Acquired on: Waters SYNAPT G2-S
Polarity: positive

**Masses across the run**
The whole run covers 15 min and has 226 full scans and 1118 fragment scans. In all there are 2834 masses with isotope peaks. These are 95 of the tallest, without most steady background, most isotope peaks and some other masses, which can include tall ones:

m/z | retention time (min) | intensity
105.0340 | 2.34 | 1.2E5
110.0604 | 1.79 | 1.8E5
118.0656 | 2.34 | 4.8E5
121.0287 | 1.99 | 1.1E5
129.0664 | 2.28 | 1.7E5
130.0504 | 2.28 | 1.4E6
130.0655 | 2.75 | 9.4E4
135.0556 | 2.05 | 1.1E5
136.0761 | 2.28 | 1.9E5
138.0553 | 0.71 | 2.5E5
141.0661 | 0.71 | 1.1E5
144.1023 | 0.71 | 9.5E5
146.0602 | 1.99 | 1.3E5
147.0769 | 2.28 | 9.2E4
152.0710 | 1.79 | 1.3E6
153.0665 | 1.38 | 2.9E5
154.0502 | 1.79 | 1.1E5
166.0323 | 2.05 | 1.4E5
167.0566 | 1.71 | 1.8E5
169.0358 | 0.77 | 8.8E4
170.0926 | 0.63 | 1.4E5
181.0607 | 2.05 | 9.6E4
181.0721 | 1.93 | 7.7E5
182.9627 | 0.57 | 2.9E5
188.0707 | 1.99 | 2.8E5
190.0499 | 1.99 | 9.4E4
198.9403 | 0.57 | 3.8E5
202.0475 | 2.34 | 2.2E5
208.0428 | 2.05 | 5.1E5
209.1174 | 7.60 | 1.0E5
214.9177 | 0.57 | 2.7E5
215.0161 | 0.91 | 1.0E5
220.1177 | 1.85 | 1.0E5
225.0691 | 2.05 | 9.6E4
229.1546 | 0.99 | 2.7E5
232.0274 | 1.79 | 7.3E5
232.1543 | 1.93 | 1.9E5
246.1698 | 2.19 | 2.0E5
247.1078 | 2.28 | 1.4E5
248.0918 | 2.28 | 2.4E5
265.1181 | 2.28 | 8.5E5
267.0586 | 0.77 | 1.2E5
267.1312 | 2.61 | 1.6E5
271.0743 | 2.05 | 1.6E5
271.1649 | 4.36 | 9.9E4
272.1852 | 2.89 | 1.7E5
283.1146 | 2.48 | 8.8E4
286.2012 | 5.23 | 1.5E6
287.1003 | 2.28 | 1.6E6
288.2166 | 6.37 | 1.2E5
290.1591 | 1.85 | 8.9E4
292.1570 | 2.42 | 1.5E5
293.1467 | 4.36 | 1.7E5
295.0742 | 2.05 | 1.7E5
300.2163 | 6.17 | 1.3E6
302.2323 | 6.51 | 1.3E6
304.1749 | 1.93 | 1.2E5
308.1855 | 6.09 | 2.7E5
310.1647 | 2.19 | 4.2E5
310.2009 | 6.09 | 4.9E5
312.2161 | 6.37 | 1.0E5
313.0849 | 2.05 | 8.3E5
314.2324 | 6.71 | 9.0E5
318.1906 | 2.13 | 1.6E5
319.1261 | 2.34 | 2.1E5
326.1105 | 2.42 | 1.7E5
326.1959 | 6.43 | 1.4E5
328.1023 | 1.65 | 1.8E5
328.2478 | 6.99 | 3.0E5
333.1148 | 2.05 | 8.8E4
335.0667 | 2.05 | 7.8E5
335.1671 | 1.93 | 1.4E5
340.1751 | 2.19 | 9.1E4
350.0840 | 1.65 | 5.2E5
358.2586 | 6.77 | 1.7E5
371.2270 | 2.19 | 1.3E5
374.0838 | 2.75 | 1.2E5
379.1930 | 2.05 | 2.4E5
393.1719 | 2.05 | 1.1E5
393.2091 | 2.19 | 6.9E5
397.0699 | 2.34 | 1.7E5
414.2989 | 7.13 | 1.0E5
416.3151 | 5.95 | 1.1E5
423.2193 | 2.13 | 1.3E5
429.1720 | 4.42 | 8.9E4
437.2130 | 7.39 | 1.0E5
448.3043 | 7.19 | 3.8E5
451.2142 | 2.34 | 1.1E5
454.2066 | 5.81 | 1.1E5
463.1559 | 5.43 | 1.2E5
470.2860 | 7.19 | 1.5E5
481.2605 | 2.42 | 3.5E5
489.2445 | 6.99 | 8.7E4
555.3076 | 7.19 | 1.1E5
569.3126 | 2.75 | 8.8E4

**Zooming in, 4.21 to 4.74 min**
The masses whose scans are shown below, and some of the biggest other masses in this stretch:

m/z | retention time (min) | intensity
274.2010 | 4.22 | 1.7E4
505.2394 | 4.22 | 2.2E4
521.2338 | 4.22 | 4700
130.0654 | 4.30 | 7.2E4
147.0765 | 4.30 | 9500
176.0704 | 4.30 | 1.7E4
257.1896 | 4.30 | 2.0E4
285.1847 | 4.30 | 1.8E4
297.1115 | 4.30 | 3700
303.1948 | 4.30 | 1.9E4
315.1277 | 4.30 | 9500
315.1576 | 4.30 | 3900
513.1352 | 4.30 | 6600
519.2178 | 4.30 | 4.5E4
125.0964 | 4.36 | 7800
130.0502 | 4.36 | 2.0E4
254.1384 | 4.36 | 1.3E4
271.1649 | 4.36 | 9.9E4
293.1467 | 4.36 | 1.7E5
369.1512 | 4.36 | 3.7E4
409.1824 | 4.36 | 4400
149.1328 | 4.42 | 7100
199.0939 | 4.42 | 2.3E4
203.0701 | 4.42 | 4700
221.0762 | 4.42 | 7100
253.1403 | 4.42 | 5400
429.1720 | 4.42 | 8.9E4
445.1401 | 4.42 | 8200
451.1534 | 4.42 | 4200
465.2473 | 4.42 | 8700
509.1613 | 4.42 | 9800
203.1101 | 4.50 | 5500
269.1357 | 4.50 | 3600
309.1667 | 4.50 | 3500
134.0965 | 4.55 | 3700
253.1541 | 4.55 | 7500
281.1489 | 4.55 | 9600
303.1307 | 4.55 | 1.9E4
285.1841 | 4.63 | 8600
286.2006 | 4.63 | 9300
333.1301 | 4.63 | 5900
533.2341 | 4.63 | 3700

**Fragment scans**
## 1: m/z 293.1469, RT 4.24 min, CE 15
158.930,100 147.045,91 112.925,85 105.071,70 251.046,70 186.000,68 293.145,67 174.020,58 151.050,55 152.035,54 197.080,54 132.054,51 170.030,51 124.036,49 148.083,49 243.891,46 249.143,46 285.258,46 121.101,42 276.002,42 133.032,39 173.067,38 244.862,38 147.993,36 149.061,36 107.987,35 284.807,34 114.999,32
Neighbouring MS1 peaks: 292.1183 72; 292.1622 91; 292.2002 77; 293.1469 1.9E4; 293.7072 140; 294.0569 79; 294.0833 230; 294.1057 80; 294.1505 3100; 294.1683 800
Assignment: Tentative composition C13H22N2NaO4+. This ion alone may not settle the call.

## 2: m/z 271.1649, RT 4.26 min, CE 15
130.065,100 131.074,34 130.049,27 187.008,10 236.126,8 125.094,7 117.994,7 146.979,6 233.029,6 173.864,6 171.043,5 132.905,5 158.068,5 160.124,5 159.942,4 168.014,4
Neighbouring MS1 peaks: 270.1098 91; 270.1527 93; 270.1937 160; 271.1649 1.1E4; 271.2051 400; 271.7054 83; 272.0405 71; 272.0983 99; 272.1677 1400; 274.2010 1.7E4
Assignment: Appears at about the same time as scan 1, and together they fit one molecule, C13H22N2O4, as [M+Na]+ there and [M+H]+ here. The ion is then C13H23N2O4+.
Assigned peaks: m/z 130.065 C9H8N+

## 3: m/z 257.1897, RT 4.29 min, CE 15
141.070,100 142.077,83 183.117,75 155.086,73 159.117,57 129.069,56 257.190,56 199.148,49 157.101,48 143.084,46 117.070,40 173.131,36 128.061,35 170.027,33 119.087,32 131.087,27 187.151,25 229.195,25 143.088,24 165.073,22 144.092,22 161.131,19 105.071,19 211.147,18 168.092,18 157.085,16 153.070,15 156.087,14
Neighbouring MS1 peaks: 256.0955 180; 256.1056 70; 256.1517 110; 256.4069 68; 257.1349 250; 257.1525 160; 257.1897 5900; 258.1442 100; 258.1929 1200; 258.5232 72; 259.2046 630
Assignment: Tentative composition C18H25O+. This scan alone may not settle the call.
Assigned peaks: m/z 105.071 C8H9+ loss of C10H16O; m/z 117.070 C9H9+ loss of C9H16O; m/z 119.087 C9H11+ loss of C9H14O; m/z 129.069 C10H9+ loss of C8H16O; m/z 131.087 C10H11+ loss of C8H14O; m/z 141.070 C11H9+ loss of C7H16O; m/z 155.086 C12H11+ loss of C6H14O; m/z 157.101 C12H13+ loss of C6H12O; m/z 159.117 C12H15+ loss of C6H10O; m/z 183.117 C14H15+ loss of C4H10O; m/z 199.148 C15H19+ loss of C3H6O; m/z 211.147 C16H19+ loss of C2H6O; m/z 229.195 C17H25+ loss of CO; m/z 257.190 C18H25O+ (precursor)

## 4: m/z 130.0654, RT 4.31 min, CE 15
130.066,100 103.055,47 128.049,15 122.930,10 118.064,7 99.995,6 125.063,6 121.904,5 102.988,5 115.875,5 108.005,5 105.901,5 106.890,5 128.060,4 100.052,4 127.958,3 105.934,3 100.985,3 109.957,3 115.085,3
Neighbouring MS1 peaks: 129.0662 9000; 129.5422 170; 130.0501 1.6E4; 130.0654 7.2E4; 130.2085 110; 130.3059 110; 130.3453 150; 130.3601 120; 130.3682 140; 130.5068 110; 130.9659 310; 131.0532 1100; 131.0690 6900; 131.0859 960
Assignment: Elutes with scan 2, whose fragments include this mass, so it may be a piece broken off in the ion source. Going by this scan only: Tentative composition C9H8N+.

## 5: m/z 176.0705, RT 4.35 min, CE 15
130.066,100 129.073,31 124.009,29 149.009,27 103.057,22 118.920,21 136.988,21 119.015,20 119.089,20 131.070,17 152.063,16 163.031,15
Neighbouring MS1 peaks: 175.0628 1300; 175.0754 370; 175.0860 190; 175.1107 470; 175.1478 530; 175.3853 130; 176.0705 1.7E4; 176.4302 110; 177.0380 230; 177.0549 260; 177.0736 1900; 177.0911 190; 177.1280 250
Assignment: C10H10NO2+; most likely C10H9NO2 as [M+H]+. No structure assigned. Much of the strong signal is not assigned to this ion.

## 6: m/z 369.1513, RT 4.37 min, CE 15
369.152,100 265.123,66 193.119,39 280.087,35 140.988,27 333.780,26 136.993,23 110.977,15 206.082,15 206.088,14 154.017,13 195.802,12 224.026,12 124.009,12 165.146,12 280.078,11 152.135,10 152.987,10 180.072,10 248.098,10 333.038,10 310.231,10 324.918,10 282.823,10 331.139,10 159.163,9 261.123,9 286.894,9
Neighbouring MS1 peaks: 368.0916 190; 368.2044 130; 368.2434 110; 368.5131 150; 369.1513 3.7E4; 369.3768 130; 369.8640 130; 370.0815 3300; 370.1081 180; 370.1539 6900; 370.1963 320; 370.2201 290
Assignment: Tentative composition C16H26NaO8+. This scan alone may not settle the call. Much of the strong signal is not assigned to this ion.

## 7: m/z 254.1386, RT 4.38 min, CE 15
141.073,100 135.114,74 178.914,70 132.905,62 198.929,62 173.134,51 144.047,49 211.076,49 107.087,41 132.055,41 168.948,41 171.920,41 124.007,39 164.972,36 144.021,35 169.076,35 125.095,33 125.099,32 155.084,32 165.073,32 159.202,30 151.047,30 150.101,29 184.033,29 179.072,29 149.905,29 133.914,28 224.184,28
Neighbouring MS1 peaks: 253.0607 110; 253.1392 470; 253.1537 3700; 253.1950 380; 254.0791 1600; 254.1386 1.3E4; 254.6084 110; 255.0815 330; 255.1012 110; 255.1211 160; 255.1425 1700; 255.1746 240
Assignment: Tentative composition C13H20NO4+. This ion alone may not settle the call. Much of the strong signal is not assigned to this ion.

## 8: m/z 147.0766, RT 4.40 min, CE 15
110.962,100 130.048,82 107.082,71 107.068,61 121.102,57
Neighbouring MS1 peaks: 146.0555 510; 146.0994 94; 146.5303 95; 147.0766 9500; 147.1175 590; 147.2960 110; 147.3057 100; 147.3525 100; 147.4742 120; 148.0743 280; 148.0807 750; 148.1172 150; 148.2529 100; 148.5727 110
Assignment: Tentative composition C5H11N2O3+. Much of the strong signal is not assigned to this ion.

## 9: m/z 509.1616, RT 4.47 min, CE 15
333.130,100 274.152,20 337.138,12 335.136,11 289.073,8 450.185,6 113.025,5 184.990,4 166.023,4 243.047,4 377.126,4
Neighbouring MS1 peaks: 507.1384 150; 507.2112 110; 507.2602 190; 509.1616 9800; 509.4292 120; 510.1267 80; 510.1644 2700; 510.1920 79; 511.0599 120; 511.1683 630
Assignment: Tentative composition C22H30NaO12+. This scan alone may not settle the call.
Assigned peaks: m/z 243.047 C8H12NaO7+; m/z 289.073 C15H13O6+; m/z 333.130 C16H22NaO6+ loss of C6H8O6; m/z 377.126 C19H21O8+

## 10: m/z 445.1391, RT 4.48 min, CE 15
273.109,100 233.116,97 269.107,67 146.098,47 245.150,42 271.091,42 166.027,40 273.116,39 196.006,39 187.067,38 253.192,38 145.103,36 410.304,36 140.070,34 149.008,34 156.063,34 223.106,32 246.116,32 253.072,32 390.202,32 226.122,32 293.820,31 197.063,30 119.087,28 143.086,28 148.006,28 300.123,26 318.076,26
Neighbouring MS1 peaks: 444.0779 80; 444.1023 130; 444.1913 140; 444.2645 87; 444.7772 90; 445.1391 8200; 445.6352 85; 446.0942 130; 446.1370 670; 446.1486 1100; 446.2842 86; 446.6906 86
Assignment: Neutral losses: C6H8O6 to 269.107. Small ions: 146.098 C10H12N+, 143.086 C11H11+, 119.087 C9H11+. Formula: undetermined. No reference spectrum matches.

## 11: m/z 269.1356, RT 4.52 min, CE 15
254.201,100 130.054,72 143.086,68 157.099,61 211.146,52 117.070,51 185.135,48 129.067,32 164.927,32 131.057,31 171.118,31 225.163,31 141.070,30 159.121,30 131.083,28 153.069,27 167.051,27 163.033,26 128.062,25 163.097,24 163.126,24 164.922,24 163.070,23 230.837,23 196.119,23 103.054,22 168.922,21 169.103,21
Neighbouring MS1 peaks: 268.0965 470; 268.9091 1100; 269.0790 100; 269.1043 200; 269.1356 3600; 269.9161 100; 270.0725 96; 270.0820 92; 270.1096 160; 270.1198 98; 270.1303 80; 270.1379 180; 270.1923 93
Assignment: Small ions: 171.118 C13H15+, 143.086 C11H11+, 117.070 C9H9+, 103.054 C8H7+. Formula: undetermined. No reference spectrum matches.

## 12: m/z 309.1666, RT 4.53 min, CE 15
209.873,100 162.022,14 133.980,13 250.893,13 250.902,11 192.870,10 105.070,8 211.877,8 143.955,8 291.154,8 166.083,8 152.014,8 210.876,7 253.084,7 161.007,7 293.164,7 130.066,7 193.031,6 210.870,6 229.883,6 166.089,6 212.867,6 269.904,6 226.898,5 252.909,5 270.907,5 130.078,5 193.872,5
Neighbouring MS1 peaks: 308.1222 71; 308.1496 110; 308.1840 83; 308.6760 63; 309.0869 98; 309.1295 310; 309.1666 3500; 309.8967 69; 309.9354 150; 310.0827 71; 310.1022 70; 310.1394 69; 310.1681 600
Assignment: Small ions: 130.066 C9H8N+, 105.070 C8H9+. Formula: undetermined. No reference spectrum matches.

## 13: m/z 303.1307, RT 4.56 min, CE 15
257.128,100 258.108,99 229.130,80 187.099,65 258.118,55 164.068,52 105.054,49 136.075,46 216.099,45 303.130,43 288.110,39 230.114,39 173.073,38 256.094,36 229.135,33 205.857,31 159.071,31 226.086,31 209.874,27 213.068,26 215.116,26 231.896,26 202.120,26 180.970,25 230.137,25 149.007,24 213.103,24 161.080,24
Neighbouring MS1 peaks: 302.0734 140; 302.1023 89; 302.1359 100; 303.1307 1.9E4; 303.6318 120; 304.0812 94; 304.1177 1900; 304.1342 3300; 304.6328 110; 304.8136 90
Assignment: C14H20N2NaO4+; most likely C14H20N2O4 as [M+Na]+. No structure assigned. This ion alone may not settle the call.
Assigned peaks: m/z 105.054 C4H9O3+ loss of C10H11N2NaO; m/z 136.075 C8H10NO+ loss of C6H10NNaO3; m/z 161.080 C7H13O4+ loss of C7H7N2Na; m/z 164.068 C7H11NNaO2+ loss of C7H9NO2; m/z 202.120 C11H17NNaO+ loss of C3H3NO3; m/z 213.103 C13H13N2O+; m/z 215.116 C11H16N2NaO+ loss of C3H4O3; m/z 216.099 C11H15NNaO2+ loss of C3H5NO2; m/z 229.130 C12H18N2NaO+ loss of C2H2O3; m/z 229.135 C14H17N2O+; m/z 230.114 C12H17NNaO2+ loss of C2H3NO2; m/z 256.094 C13H15NNaO3+ loss of CH5NO; m/z 257.128 C13H18N2NaO2+ loss of CH2O2; m/z 303.130 C14H20N2NaO4+ (precursor)

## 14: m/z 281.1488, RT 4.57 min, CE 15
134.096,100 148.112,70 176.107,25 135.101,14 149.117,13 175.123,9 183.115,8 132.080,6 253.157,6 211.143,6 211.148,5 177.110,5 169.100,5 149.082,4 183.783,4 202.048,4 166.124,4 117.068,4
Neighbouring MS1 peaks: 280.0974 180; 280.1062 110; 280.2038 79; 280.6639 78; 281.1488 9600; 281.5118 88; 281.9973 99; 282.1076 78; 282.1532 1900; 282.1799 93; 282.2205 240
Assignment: Appears at about the same time as scan 13, and together they fit one molecule, C14H20N2O4, as [M+Na]+ there and [M+H]+ here. That would make the ion C14H21N2O4+.
Assigned peaks: m/z 132.080 C9H10N+ loss of C5H11NO4; m/z 134.096 C9H12N+ loss of C5H9NO4; m/z 148.112 C10H14N+ loss of C4H7NO4; m/z 149.082 C6H13O4+ loss of C8H8N2; m/z 169.100 C13H13+; m/z 175.123 C11H15N2+ loss of C3H6O4; m/z 176.107 C11H14NO+ loss of C3H7NO3; m/z 211.143 C11H19N2O2+ loss of C3H2O2; m/z 253.157 C13H21N2O3+ loss of CO
Structure candidates for C14H20N2O4 [M+H]+, most likely first: CC(=O)NC(CCCCn1c(C)ccc1C=O)C(=O)O (in silico), p=0.17; other, p=0.83

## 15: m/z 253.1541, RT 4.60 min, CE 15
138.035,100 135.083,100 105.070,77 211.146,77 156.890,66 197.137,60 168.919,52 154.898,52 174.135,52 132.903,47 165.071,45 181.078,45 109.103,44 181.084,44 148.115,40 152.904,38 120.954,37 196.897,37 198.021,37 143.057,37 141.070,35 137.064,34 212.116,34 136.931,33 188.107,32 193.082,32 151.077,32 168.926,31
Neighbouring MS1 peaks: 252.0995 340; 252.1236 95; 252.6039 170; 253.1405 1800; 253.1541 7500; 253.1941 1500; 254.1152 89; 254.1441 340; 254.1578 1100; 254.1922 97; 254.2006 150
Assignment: Tentative composition C13H21N2O3+. This ion alone may not settle the call. Much of the strong signal is not assigned to this ion.

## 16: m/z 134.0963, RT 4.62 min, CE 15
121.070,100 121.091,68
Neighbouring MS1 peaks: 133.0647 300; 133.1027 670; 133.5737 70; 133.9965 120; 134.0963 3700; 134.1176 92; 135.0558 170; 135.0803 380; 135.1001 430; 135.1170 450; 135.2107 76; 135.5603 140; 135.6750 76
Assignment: Tentative composition C9H12N+. This scan alone may not settle the call. Much of the strong signal is not assigned to this ion.

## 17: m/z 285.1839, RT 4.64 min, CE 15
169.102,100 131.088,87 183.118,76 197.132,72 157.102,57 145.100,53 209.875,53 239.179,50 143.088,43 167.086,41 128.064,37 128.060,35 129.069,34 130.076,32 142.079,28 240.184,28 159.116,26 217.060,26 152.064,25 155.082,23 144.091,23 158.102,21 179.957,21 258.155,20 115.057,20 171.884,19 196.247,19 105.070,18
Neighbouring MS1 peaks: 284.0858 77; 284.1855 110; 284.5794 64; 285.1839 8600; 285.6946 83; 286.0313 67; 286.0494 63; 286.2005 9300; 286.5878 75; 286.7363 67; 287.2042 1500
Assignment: Ion formula C19H25O2+; adduct and structure open. Much of the strong signal is not assigned to this ion.

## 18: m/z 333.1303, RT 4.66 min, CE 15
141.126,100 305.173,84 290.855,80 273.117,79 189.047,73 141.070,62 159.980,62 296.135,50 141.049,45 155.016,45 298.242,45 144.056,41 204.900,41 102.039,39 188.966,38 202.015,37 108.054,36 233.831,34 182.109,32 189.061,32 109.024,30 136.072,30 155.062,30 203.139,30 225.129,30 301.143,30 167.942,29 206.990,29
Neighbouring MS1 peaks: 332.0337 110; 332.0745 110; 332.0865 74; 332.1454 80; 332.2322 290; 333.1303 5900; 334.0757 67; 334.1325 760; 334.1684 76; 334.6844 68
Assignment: Tentative composition C16H22NaO6+. This ion alone may not settle the call. Much of the strong signal is not assigned to this ion.

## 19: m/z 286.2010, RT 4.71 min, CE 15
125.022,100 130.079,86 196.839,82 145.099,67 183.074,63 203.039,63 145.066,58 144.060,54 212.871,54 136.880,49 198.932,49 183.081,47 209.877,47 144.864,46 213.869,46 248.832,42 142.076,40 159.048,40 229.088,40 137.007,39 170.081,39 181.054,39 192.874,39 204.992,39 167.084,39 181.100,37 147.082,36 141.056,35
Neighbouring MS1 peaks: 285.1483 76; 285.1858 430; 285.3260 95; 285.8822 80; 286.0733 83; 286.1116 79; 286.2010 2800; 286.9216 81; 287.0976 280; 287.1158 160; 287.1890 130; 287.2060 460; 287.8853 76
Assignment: Ion formula C15H28NO4+; adduct and structure open. This scan alone may not settle the call. Much of the strong signal is not assigned to this ion.

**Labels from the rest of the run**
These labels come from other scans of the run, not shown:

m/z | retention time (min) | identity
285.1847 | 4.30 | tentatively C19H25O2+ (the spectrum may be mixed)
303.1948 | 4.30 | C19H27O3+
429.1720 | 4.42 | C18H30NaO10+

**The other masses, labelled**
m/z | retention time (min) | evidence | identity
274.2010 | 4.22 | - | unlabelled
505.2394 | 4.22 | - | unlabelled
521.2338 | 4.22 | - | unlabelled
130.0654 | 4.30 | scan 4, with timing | C9H8N+, probably an in-source fragment of the molecule that gives 271.1649 (C13H22N2O4)
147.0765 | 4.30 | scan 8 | tentatively C5H11N2O3+ (the spectrum may be mixed), which with 130.0502 fits [M+H]+ of C5H10N2O3
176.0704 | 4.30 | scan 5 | probably C10H9NO2 [M+H]+ (the spectrum may be mixed)
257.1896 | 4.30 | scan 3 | tentatively C18H25O+
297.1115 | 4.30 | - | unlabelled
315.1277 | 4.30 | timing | probably [M+2Na-H]+ of the molecule that gives 271.1649 (C13H22N2O4)
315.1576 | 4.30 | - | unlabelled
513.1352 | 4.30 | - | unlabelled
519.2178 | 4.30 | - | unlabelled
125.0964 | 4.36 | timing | probably an in-source fragment of the molecule that gives 254.1384 (tentatively C13H20NO4+)
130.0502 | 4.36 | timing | probably [M+H-NH3]+ of the molecule that gives 147.0765 (tentatively C5H10N2O3)
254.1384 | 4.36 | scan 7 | tentatively C13H20NO4+ (the spectrum may be mixed)
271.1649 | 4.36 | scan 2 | probably C13H22N2O4 [M+H]+
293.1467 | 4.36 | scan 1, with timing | probably [M+Na]+ of the molecule that gives 271.1649 (C13H22N2O4)
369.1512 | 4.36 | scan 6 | tentatively C16H26NaO8+ (the spectrum may be mixed)
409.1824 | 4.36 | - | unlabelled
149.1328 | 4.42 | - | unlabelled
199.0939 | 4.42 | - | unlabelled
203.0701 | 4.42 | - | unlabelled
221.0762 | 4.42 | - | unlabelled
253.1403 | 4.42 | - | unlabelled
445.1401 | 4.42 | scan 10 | unlabelled
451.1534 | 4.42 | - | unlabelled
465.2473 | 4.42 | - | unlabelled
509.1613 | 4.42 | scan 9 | tentatively C22H30NaO12+
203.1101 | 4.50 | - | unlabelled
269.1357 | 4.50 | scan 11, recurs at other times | unlabelled (perhaps background, or a peak's tail)
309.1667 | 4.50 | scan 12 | unlabelled
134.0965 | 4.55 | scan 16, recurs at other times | tentatively C9H12N+ (the spectrum may be mixed) (perhaps background, or a peak's tail)
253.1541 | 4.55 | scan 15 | tentatively C13H21N2O3+ (the spectrum may be mixed)
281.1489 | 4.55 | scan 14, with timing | probably [M+H]+ of the molecule that gives 303.1307 (C14H20N2O4)
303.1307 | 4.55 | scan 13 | probably C14H20N2O4 [M+Na]+
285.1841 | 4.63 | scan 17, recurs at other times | probably C19H25O2+ (the spectrum may be mixed) (perhaps background, or a peak's tail)
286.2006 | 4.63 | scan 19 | probably C15H28NO4+ (the spectrum may be mixed)
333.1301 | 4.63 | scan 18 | tentatively C16H22NaO6+ (the spectrum may be mixed)
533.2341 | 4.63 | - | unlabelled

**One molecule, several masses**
- At 4.30 min, 2 masses probably come from one molecule, C5H10N2O3: 147.0765 [M+H]+ and 130.0502 [M+H-NH3]+.
- At 4.36 min, 4 masses probably come from one molecule, C13H22N2O4: 271.1649 [M+H]+, 293.1467 [M+Na]+, 315.1277 [M+2Na-H]+ and 130.0654 fragment.
- At 4.55 min, 2 masses probably come from one molecule, C14H20N2O4: 303.1307 [M+Na]+ and 281.1489 [M+H]+.